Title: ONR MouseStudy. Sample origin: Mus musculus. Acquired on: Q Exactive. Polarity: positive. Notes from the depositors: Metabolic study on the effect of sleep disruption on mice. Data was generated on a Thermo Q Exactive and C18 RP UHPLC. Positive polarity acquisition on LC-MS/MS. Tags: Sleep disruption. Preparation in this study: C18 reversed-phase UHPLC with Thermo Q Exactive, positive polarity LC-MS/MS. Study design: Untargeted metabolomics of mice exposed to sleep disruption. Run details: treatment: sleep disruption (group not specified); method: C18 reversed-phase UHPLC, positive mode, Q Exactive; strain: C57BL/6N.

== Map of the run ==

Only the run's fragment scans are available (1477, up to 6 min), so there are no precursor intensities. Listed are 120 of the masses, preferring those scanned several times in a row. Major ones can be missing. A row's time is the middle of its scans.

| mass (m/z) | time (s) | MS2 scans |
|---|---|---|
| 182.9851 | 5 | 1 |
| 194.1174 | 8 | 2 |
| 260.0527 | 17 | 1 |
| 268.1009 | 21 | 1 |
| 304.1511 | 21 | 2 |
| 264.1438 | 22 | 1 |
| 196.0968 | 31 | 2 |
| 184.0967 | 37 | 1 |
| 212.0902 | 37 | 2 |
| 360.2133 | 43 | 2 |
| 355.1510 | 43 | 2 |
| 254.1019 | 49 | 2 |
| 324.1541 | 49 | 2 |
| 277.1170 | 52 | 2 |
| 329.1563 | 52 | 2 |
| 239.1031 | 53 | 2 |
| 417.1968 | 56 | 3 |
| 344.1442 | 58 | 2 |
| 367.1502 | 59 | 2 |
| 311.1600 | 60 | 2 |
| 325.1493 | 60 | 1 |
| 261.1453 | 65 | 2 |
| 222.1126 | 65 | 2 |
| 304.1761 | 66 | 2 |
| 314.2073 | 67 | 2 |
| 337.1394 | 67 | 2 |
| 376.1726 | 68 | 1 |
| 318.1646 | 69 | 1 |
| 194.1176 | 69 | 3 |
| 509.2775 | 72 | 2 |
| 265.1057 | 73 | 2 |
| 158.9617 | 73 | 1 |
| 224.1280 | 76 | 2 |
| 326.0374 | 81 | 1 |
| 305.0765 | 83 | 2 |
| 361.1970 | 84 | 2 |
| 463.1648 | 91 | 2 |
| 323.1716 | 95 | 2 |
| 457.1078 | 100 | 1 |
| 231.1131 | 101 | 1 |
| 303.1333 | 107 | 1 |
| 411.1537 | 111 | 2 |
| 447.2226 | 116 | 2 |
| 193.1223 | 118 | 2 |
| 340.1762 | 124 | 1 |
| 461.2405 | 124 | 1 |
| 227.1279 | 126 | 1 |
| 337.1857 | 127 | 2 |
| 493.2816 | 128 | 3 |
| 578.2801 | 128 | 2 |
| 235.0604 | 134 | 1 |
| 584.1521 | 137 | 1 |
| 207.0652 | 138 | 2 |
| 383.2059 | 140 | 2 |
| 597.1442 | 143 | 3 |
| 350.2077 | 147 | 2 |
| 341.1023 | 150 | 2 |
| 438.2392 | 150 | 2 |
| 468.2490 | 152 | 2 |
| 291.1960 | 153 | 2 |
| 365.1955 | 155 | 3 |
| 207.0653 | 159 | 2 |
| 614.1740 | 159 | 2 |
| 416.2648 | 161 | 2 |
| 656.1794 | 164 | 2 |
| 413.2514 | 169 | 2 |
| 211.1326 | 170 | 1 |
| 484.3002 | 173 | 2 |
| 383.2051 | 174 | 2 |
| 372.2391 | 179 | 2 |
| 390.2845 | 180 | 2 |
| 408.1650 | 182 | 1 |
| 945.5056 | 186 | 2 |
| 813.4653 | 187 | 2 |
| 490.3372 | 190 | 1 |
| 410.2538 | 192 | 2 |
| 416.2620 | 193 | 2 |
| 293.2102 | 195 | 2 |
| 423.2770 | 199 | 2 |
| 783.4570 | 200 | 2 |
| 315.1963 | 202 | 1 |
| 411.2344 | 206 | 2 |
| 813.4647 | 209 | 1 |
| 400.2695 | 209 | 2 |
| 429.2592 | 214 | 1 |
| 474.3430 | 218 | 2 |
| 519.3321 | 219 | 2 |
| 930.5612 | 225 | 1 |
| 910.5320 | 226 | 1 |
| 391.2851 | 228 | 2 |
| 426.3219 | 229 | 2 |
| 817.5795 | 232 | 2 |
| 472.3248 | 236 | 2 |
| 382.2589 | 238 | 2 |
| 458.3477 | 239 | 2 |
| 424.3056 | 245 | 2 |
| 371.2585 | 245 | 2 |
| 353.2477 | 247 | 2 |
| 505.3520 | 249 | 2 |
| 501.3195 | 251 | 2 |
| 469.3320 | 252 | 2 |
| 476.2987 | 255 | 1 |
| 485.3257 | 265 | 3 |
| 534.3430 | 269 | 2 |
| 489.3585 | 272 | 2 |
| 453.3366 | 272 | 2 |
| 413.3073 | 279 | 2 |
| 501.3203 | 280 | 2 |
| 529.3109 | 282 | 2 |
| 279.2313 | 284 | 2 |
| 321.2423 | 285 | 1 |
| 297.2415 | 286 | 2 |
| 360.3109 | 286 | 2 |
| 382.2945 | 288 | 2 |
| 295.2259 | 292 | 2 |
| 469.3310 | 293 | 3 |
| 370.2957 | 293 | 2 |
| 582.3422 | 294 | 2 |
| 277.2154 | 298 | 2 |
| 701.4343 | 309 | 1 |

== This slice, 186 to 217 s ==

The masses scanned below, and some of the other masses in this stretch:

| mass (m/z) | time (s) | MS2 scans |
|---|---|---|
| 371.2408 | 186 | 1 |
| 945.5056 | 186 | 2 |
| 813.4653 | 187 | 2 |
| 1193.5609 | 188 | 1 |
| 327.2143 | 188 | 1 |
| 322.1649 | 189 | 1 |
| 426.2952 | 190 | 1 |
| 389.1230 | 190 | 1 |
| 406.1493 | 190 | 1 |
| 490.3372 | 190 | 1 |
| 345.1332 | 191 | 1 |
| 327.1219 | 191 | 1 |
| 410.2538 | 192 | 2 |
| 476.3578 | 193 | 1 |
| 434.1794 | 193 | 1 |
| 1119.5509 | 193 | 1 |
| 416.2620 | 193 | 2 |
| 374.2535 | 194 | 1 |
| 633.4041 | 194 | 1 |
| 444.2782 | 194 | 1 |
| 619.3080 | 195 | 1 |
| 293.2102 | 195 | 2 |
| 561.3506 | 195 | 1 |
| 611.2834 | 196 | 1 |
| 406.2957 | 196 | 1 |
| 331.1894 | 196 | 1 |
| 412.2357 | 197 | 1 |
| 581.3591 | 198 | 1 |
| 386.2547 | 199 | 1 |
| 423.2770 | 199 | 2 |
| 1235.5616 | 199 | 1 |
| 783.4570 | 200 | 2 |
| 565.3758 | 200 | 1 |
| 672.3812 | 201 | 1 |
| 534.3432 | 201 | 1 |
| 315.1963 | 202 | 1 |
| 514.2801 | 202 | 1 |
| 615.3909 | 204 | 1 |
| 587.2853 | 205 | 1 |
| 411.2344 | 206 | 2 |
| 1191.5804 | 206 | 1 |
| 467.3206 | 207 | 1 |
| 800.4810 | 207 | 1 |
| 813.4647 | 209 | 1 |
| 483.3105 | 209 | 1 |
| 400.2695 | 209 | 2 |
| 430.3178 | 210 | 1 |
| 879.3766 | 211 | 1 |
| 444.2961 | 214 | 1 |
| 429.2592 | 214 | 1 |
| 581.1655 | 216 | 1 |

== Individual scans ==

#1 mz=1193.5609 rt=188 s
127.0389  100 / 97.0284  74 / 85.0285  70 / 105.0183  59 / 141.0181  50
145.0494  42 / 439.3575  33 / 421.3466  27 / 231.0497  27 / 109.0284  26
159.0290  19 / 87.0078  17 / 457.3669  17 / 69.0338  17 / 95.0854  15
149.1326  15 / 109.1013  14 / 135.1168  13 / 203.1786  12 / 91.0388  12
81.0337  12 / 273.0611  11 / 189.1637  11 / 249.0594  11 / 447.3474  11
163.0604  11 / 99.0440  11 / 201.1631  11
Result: Tentative composition C56H89O27+. (p = 0.89).
Peak formulas, by exact mass: 457.3669 C30H49O3+; 447.3474 C28H47O4+; 439.3575 C30H47O2+; 421.3466 C30H45O+; 273.0611 C11H13O8+; 249.0594 C9H13O8+; 231.0497 C9H11O7+; 203.1786 C15H23+; 201.1631 C15H21+; 189.1637 C14H21+; 163.0604 C6H11O5+; 159.0290 C6H7O5+; 149.1326 C11H17+; 145.0494 C6H9O4+; 141.0181 C6H5O4+; 135.1168 C10H15+; 127.0389 C6H7O3+; 109.1013 C8H13+; 109.0284 C6H5O2+; 105.0183 C3H5O4+; 99.0440 C5H7O2+; 97.0284 C5H5O2+; 95.0854 C7H11+; 91.0388 C3H7O3+; 87.0078 C3H3O3+; 85.0285 C4H5O2+; 81.0337 C5H5O+; 69.0338 C4H5O+

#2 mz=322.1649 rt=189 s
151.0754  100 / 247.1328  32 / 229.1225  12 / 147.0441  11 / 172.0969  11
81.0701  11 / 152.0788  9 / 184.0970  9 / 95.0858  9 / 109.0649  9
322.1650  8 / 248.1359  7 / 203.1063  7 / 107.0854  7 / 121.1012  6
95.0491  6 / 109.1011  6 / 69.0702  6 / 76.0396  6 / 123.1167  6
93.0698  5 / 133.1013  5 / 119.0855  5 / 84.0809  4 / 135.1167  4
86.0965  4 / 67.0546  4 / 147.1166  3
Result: Ion C17H24NO5+, likely [M+H]+ of C17H23NO5; structure open. (p = 0.93). Class: Carboxylic acids and derivatives.
Structure candidates for C17H23NO5 [M+H]+, most likely first: Cc1c(O)cc2c(c1C)OC(C)(CCC(=O)NCC(=O)O)CC2 (in silico) (0.22); something else (0.78)
Peak formulas, by exact mass: 322.1650 C17H24NO5+ (precursor); 247.1328 C15H19O3+ loss of C2H5NO2; 229.1225 C15H17O2+ loss of C2H7NO3; 203.1063 C13H15O2+ loss of C4H9NO3; 184.0970 C9H14NO3+ loss of C8H10O2; 172.0969 C8H14NO3+ loss of C9H10O2; 151.0754 C9H11O2+ loss of C8H13NO3; 147.0441 C9H7O2+ loss of C8H17NO3; 135.1167 C10H15+ loss of C7H9NO5; 133.1013 C10H13+ loss of C7H11NO5; 123.1167 C9H15+ loss of C8H9NO5; 121.1012 C9H13+; 119.0855 C9H11+; 109.1011 C8H13+; 109.0649 C7H9O+; 107.0854 C8H11+; 95.0858 C7H11+; 95.0491 C6H7O+; 93.0698 C7H9+; 84.0809 C5H10N+; 81.0701 C6H9+; 76.0396 C2H6NO2+; 69.0702 C5H9+

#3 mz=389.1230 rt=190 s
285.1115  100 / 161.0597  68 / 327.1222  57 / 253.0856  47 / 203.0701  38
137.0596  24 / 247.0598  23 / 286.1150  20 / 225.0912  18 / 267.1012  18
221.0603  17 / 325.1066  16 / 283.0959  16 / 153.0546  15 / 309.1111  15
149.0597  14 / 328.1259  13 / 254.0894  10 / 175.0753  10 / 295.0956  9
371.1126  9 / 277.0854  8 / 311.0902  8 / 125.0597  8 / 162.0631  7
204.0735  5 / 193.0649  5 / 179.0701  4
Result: Ion C20H21O8+, likely [M+H]+ of C20H20O8; structure open. (p = 0.94).
Structure candidates for C20H20O8 [M+H]+, most likely first: COc1cc(C2OC(O)C3C(c4ccc(O)c(OC)c4)OC(=O)C23)ccc1O (0.04); COc1cc(C2C(C(=O)O)C(c3ccc(O)c(OC)c3)C2C(=O)O)ccc1O (0.03); COc1cc(C2c3cc(O)c(OC)cc3C(CC(=O)O)C2C(=O)O)ccc1O (0.03); COc1cc(C2Oc3c(OC)cc(CCC(=O)O)cc3C2C(=O)O)ccc1O (in silico) (0.03); something else (0.87)
Peak formulas, by exact mass: 371.1126 C20H19O7+ loss of H2O; 327.1222 C19H19O5+ loss of CH2O3; 325.1066 C19H17O5+ loss of CH2O2 + H2O; 311.0902 C18H15O5+ loss of C2H6O3; 309.1111 C19H17O4+ loss of CH4O4; 295.0956 C18H15O4+ loss of C2H6O4; 285.1115 C17H17O4+ loss of C3H4O4; 283.0959 C17H15O4+ loss of C3H6O4; 277.0854 C18H13O3+; 267.1012 C17H15O3+ loss of C3H6O5; 253.0856 C16H13O3+ loss of C4H8O5; 247.0598 C13H11O5+ loss of C7H10O3; 225.0912 C15H13O2+ loss of C5H8O6; 221.0603 C15H9O2+ loss of C5H12O6; 203.0701 C12H11O3+ loss of C8H10O5; 193.0649 C14H9O+ loss of C6H12O7; 179.0701 C10H11O3+; 175.0753 C11H11O2+; 161.0597 C10H9O2+; 153.0546 C8H9O3+; 149.0597 C9H9O2+; 137.0596 C8H9O2+; 125.0597 C7H9O2+

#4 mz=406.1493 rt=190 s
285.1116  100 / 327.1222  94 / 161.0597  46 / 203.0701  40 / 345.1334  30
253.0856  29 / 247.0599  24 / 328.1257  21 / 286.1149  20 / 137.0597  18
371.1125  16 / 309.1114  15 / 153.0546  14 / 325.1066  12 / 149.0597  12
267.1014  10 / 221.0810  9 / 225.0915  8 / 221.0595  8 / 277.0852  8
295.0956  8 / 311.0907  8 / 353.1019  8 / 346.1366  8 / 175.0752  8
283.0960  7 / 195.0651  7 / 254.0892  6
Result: Elutes with scan 3, and the two masses fit one molecule, C20H20O8, as [M+H]+ there and [M+NH4]+ here. So this ion is probably C20H24NO8+.
Structure candidates for C20H20O8 [M+NH4]+, most likely first: COc1cc(C2Oc3c(OC)cc(CCC(=O)O)cc3C2C(=O)O)ccc1O (in silico) (0.12); COc1cc(C2OC(O)C3C(c4ccc(O)c(OC)c4)OC(=O)C23)ccc1O (0.04); COc1cc(C2c3cc(O)c(OC)cc3C(CC(=O)O)C2C(=O)O)ccc1O (0.04); something else (0.80)
Peak formulas, by exact mass: 371.1125 C20H19O7+ loss of H2O + NH3; 353.1019 C20H17O6+ loss of 2 H2O + NH3; 345.1334 C19H21O6+ loss of CH3NO2; 327.1222 C19H19O5+ loss of CH5NO3; 325.1066 C19H17O5+; 311.0907 C18H15O5+; 309.1114 C19H17O4+; 295.0956 C18H15O4+; 285.1116 C17H17O4+ loss of C3H7NO4; 283.0960 C17H15O4+ loss of C3H9NO4; 277.0852 C18H13O3+; 267.1014 C17H15O3+ loss of C3H9NO5; 253.0856 C16H13O3+ loss of C4H11NO5; 247.0599 C13H11O5+ loss of C7H13NO3; 225.0915 C15H13O2+ loss of C5H11NO6; 221.0810 C12H13O4+ loss of C8H11NO4; 221.0595 C15H9O2+; 203.0701 C12H11O3+; 195.0651 C10H11O4+; 175.0752 C11H11O2+; 161.0597 C10H9O2+; 153.0546 C8H9O3+; 149.0597 C9H9O2+; 137.0597 C8H9O2+

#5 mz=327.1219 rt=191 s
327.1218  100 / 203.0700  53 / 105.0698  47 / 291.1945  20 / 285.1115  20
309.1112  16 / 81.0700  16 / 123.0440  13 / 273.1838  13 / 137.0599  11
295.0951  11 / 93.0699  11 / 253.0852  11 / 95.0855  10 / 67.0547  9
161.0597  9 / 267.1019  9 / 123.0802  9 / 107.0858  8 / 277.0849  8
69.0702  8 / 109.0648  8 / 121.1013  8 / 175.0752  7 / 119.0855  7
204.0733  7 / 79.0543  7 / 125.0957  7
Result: Mass differences fit H2O to 309.1112, CH4O to 295.0951, C2H2O to 285.1115, C2H4O2 to 267.1019. By mass alone: 121.1013 C9H13+, 119.0855 C9H11+, 107.0858 C8H11+, 105.0698 C8H9+, 95.0855 C7H11+, 93.0699 C7H9+, 81.0700 C6H9+, 79.0543 C6H7+, 69.0702 C5H9+, 67.0547 C5H7+. No formula scored well. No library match.

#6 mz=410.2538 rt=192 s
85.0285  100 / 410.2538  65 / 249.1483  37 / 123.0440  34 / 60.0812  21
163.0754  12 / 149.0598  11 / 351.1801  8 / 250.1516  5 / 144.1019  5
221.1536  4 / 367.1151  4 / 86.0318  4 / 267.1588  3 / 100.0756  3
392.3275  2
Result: CAR 15:4;O2, C22H35NO6, [M+H]+; acylcarnitine by its class-specific fragments.
Peak formulas, by exact mass: 410.2538 C22H36NO6+ (precursor); 351.1801 C19H27O6+ loss of C3H9N; 249.1483 C15H21O3+ loss of C7H15NO3; 221.1536 C14H21O2+ loss of C8H15NO4; 163.0754 C10H11O2+; 149.0598 C9H9O2+; 144.1019 C7H14NO2+; 123.0440 C7H7O2+; 85.0285 C4H5O2+; 60.0812 C3H10N+

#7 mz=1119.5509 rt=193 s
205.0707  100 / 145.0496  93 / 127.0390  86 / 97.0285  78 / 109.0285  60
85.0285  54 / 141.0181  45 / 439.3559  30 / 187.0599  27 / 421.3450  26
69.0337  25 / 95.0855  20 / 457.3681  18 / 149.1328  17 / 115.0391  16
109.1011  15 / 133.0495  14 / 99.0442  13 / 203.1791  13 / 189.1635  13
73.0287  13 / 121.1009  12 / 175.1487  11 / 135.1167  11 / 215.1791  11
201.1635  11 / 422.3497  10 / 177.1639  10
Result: Tentative composition C54H87O24+. This ion alone may not settle the call. (p = 0.68).
Peak formulas, by exact mass: 457.3681 C30H49O3+; 439.3559 C30H47O2+; 421.3450 C30H45O+; 215.1791 C16H23+; 205.0707 C8H13O6+; 203.1791 C15H23+; 201.1635 C15H21+; 189.1635 C14H21+; 187.0599 C8H11O5+; 177.1639 C13H21+; 175.1487 C13H19+; 149.1328 C11H17+; 145.0496 C6H9O4+; 141.0181 C6H5O4+; 135.1167 C10H15+; 133.0495 C5H9O4+; 127.0390 C6H7O3+; 121.1009 C9H13+; 115.0391 C5H7O3+; 109.1011 C8H13+; 109.0285 C6H5O2+; 99.0442 C5H7O2+; 97.0285 C5H5O2+; 95.0855 C7H11+; 85.0285 C4H5O2+; 73.0287 C3H5O2+; 69.0337 C4H5O+

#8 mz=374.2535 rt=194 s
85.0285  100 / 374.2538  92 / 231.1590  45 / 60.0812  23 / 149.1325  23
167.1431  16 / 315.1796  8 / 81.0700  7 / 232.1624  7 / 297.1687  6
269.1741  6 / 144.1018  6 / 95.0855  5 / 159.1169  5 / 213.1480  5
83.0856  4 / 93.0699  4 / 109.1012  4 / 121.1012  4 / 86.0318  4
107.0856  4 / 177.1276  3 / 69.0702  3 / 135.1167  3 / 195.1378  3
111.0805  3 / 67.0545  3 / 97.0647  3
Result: Fragments are those of a acylcarnitine. Mass fits CAR 12:1;O2, C19H35NO6, as [M+H]+. The places of the oxygens and of any double bond are not determined.
Peak formulas, by exact mass: 374.2538 C19H36NO6+ (precursor); 315.1796 C16H27O6+ loss of C3H9N; 297.1687 C16H25O5+; 269.1741 C15H25O4+ loss of C4H11NO2; 231.1590 C12H23O4+ loss of C7H13NO2; 213.1480 C12H21O3+ loss of C7H15NO3; 167.1431 C11H19O+; 159.1169 C12H15+; 149.1325 C11H17+; 144.1018 C7H14NO2+; 121.1012 C9H13+; 109.1012 C8H13+; 95.0855 C7H11+; 93.0699 C7H9+; 85.0285 C4H5O2+; 83.0856 C6H11+; 81.0700 C6H9+; 60.0812 C3H10N+

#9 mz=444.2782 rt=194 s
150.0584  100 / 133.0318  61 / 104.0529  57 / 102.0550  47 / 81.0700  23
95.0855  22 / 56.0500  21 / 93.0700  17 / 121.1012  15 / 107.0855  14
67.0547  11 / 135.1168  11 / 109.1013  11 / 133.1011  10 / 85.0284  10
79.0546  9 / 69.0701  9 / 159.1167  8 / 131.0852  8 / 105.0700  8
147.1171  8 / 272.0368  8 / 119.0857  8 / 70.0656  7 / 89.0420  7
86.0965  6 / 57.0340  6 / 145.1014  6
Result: Level 3: related to FA 18:3 amide of methionine, with +H2O2 (+34.0055 Da). Ion C23H42NO5S+, neutral C23H41NO5S. Likely change: two hydroxyls across a double bond. Treat the relationship as a lead only.
Peak formulas, by exact mass: 159.1167 C12H15+; 150.0584 C5H12NO2S+; 147.1171 C11H15+; 145.1014 C11H13+; 135.1168 C10H15+; 133.1011 C10H13+; 133.0318 C5H9O2S+; 131.0852 C10H11+; 121.1012 C9H13+; 119.0857 C9H11+; 109.1013 C8H13+; 107.0855 C8H11+; 105.0700 C8H9+; 104.0529 C4H10NS+; 102.0550 C4H8NO2+; 95.0855 C7H11+; 93.0700 C7H9+; 86.0965 C5H12N+; 81.0700 C6H9+; 79.0546 C6H7+; 69.0701 C5H9+; 67.0547 C5H7+; 56.0500 C3H6N+

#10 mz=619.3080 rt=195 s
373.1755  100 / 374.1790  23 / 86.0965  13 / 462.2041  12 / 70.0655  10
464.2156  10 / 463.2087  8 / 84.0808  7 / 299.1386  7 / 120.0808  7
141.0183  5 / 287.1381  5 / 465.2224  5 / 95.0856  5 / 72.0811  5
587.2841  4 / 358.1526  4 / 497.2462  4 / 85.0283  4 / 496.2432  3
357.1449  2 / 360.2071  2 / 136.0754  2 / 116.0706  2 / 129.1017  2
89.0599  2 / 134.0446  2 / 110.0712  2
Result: By mass alone: 120.0808 C8H10N+, 86.0965 C5H12N+, 84.0808 C5H10N+, 70.0655 C4H8N+. No formula scored well. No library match.

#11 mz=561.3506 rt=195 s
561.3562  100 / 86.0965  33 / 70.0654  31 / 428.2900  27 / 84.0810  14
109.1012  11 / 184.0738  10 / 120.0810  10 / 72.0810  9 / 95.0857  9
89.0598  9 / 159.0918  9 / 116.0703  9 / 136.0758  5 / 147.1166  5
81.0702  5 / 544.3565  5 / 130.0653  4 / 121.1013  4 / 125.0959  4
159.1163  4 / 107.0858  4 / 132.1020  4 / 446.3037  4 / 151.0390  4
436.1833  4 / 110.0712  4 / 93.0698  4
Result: By mass alone: 159.1163 C12H15+, 159.0918 C10H11N2+, 147.1166 C11H15+, 130.0653 C9H8N+, 121.1013 C9H13+, 120.0810 C8H10N+, 116.0703 C5H10NO2+, 109.1012 C8H13+, 107.0858 C8H11+, 95.0857 C7H11+, 93.0698 C7H9+, 89.0598 C4H9O2+, 86.0965 C5H12N+, 84.0810 C5H10N+, 81.0702 C6H9+, 72.0810 C4H10N+, 70.0654 C4H8N+. Commonly read as 159.0918 (tryptophan immonium), 120.0810 (phenylalanine immonium), 89.0598 (polyethylene glycol unit), though other structures fit. No formula scored well. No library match.

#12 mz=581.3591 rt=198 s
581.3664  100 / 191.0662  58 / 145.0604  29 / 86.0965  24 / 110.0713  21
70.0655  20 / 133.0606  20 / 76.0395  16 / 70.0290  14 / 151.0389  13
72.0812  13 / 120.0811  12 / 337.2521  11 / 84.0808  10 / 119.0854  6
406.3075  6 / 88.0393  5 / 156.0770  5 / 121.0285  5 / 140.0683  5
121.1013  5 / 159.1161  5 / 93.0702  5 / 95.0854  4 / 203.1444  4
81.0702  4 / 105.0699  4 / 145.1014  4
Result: By mass alone: 159.1161 C12H15+, 145.1014 C11H13+, 145.0604 C5H9N2O3+, 121.1013 C9H13+, 120.0811 C8H10N+, 119.0854 C9H11+, 105.0699 C8H9+, 95.0854 C7H11+, 93.0702 C7H9+, 88.0393 C3H6NO2+, 86.0965 C5H12N+, 84.0808 C5H10N+, 81.0702 C6H9+, 76.0395 C2H6NO2+, 72.0812 C4H10N+, 70.0655 C4H8N+, 70.0290 C3H4NO+. Commonly read as 120.0811 (phenylalanine immonium), 86.0965 (leucine or isoleucine immonium), 84.0808 (lysine or pipecolate immonium), though other structures fit. No formula scored well. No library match.

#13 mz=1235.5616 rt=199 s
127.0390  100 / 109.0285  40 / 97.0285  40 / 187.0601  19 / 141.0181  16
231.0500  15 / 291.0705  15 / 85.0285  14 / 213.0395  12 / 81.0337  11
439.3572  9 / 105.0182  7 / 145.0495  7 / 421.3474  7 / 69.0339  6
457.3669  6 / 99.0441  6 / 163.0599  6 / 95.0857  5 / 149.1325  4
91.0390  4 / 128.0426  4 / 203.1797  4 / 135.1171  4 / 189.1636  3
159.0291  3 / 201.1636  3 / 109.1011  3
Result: By mass alone: 105.0182 C3H5O4+, 95.0857 C7H11+, 85.0285 C4H5O2+, 69.0339 C4H5O+. No formula scored well. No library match.

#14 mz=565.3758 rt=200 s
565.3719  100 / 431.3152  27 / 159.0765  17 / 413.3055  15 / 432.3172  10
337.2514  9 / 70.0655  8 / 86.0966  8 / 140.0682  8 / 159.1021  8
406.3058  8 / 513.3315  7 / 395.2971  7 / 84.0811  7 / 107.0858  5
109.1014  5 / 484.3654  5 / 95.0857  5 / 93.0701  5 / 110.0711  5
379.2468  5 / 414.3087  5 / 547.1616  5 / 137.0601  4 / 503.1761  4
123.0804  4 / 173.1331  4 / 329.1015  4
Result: By mass alone: 173.1331 C13H17+, 159.1021 C8H15O3+, 109.1014 C8H13+, 107.0858 C8H11+, 95.0857 C7H11+, 93.0701 C7H9+, 86.0966 C5H12N+, 84.0811 C5H10N+, 70.0655 C4H8N+. Commonly read as 86.0966 (leucine or isoleucine immonium), 84.0811 (lysine or pipecolate immonium), 70.0655 (proline immonium), though other structures fit. No formula scored well. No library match.

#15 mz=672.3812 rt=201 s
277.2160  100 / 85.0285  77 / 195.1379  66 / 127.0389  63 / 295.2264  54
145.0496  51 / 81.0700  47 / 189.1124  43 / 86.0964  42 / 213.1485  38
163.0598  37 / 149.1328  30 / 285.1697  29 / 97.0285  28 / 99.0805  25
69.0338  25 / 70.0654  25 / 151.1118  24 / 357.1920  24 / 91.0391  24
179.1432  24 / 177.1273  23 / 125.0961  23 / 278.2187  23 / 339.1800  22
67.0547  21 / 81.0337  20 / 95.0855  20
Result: By mass alone: 149.1328 C11H17+, 95.0855 C7H11+, 91.0391 C3H7O3+, 86.0964 C5H12N+, 85.0285 C4H5O2+, 81.0700 C6H9+, 70.0654 C4H8N+, 67.0547 C5H7+. Commonly read as 86.0964 (leucine or isoleucine immonium), 70.0654 (proline immonium), though other structures fit. Ranked ion formulas (unconfirmed): C30H58NO15+ 0.29. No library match.

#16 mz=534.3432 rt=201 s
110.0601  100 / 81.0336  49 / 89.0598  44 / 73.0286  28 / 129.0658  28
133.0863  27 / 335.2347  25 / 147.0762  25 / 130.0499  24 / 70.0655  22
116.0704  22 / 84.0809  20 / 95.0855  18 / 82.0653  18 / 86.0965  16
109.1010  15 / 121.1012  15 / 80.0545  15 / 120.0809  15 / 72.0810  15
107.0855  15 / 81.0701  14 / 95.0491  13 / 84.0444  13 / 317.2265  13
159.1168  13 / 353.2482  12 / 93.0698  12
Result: Tentative composition C30H48NO7+. (p = 0.55).
Peak formulas, by exact mass: 353.2482 C24H33O2+ loss of C6H15NO5; 159.1168 C12H15+; 130.0499 C5H8NO3+; 121.1012 C9H13+; 120.0809 C8H10N+; 116.0704 C5H10NO2+; 110.0601 C6H8NO+; 109.1010 C8H13+; 107.0855 C8H11+; 95.0855 C7H11+; 95.0491 C6H7O+; 93.0698 C7H9+; 86.0965 C5H12N+; 84.0809 C5H10N+; 84.0444 C4H6NO+; 82.0653 C5H8N+; 81.0701 C6H9+; 81.0336 C5H5O+; 73.0286 C3H5O2+; 72.0810 C4H10N+; 70.0655 C4H8N+

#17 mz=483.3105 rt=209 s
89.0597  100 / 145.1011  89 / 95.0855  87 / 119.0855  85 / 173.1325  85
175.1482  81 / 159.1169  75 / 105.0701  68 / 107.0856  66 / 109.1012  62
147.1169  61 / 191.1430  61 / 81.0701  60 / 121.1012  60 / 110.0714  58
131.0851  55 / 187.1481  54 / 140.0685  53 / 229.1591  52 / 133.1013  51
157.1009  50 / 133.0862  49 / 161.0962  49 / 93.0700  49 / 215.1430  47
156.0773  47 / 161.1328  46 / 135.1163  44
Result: Tentative composition C30H43O5+. (p = 0.88).
Peak formulas, by exact mass: 229.1591 C16H21O+; 215.1430 C15H19O+; 191.1430 C13H19O+; 187.1481 C14H19+; 175.1482 C13H19+; 173.1325 C13H17+; 161.1328 C12H17+; 161.0962 C11H13O+; 159.1169 C12H15+; 157.1009 C12H13+; 147.1169 C11H15+; 145.1011 C11H13+; 135.1163 C10H15+; 133.1013 C10H13+; 131.0851 C10H11+; 121.1012 C9H13+; 119.0855 C9H11+; 109.1012 C8H13+; 107.0856 C8H11+; 105.0701 C8H9+; 95.0855 C7H11+; 93.0700 C7H9+; 81.0701 C6H9+

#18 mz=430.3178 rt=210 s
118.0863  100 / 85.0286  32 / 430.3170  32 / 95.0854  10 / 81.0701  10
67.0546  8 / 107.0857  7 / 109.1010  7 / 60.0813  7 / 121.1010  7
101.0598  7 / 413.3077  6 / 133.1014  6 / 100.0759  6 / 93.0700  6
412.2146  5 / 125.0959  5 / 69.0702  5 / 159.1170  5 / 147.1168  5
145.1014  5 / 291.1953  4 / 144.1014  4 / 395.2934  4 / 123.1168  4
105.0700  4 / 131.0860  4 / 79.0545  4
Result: A weak lead: CAR 16:1;O2, C23H43NO6, [M+H]+. A better scan would help confirm this. (p = 0.56).
Peak formulas, by exact mass: 430.3170 C23H44NO6+ (precursor); 159.1170 C12H15+; 147.1168 C11H15+; 145.1014 C11H13+; 144.1014 C7H14NO2+; 133.1014 C10H13+; 125.0959 C8H13O+; 121.1010 C9H13+; 118.0863 C5H12NO2+; 109.1010 C8H13+; 107.0857 C8H11+; 101.0598 C5H9O2+; 100.0759 C5H10NO+; 95.0854 C7H11+; 93.0700 C7H9+; 85.0286 C4H5O2+; 81.0701 C6H9+; 69.0702 C5H9+; 67.0546 C5H7+; 60.0813 C3H10N+

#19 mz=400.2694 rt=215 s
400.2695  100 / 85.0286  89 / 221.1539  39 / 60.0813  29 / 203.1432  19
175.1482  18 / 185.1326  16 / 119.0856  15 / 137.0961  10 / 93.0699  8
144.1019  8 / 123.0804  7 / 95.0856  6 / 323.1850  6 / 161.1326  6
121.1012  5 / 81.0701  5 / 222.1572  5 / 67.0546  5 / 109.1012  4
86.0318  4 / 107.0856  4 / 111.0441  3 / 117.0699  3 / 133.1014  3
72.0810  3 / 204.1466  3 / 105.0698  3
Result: Lipid: CAR 14:2;O2 (C21H37NO6, [M+H]+). The places of the oxygens and of any double bond are not determined.
Peak formulas, by exact mass: 400.2695 C21H38NO6+ (precursor); 323.1850 C18H27O5+; 221.1539 C14H21O2+ loss of C7H17NO4; 203.1432 C14H19O+; 185.1326 C14H17+; 175.1482 C13H19+; 161.1326 C12H17+; 144.1019 C7H14NO2+; 137.0961 C9H13O+; 123.0804 C8H11O+; 121.1012 C9H13+; 119.0856 C9H11+; 109.1012 C8H13+; 95.0856 C7H11+; 93.0699 C7H9+; 85.0286 C4H5O2+; 81.0701 C6H9+; 67.0546 C5H7+; 60.0813 C3H10N+

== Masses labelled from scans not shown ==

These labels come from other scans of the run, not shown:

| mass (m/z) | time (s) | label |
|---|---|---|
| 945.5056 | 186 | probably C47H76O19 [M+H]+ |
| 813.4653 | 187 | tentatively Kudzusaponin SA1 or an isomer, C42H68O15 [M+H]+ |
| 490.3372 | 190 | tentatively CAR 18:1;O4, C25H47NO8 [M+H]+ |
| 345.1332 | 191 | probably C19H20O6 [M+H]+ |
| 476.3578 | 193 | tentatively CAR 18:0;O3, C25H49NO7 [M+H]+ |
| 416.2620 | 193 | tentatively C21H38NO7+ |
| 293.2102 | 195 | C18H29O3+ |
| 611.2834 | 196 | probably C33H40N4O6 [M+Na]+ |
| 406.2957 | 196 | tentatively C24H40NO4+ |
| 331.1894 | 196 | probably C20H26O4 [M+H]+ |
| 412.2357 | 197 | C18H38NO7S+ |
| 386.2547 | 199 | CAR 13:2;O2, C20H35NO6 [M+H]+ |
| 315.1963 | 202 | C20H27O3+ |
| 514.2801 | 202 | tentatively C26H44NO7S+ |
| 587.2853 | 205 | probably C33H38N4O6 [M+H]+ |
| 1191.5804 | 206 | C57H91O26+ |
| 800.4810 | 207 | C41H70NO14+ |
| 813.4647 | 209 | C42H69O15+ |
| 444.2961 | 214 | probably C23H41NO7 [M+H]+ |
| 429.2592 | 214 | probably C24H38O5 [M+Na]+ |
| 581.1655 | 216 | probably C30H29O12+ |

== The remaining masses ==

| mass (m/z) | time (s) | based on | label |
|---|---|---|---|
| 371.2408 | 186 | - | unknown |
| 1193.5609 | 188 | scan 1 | tentatively C56H89O27+ |
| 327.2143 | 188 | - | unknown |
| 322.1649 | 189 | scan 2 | probably C17H23NO5 [M+H]+ |
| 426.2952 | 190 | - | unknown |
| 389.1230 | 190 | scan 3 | probably C20H20O8 [M+H]+ |
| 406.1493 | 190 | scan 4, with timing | probably [M+NH4]+ of the molecule that gives 389.1230 (C20H20O8) |
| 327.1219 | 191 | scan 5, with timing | probably [M+H-H2O]+ of the molecule that gives 345.1332 (C19H20O6) |
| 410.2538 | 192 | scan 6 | CAR 15:4;O2, C22H35NO6 [M+H]+ |
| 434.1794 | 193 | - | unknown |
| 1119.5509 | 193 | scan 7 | tentatively C54H87O24+ |
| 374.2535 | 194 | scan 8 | CAR 12:1;O2, C19H35NO6 [M+H]+ |
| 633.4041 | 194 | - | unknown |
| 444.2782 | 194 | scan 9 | C23H42NO5S+ |
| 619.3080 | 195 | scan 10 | unknown |
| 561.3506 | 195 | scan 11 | unknown |
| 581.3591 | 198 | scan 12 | unknown |
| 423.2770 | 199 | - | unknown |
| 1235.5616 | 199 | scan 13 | unknown |
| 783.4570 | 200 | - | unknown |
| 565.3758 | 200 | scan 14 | unknown |
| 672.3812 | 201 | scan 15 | unknown |
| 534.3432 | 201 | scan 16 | tentatively C30H48NO7+ |
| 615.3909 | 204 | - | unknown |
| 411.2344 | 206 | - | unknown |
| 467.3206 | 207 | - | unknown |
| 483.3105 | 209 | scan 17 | tentatively C30H43O5+ |
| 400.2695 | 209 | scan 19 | CAR 14:2;O2, C21H37NO6 [M+H]+ |
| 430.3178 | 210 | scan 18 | tentatively CAR 16:1;O2, C23H43NO6 [M+H]+ |
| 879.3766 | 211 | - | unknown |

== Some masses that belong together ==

- At 190 s, 2 masses probably come from one molecule, C20H20O8: 389.1230 [M+H]+ and 406.1493 [M+NH4]+.
- At 191 s, 2 masses probably come from one molecule, C19H20O6: 345.1332 [M+H]+ and 327.1219 [M+H-H2O]+.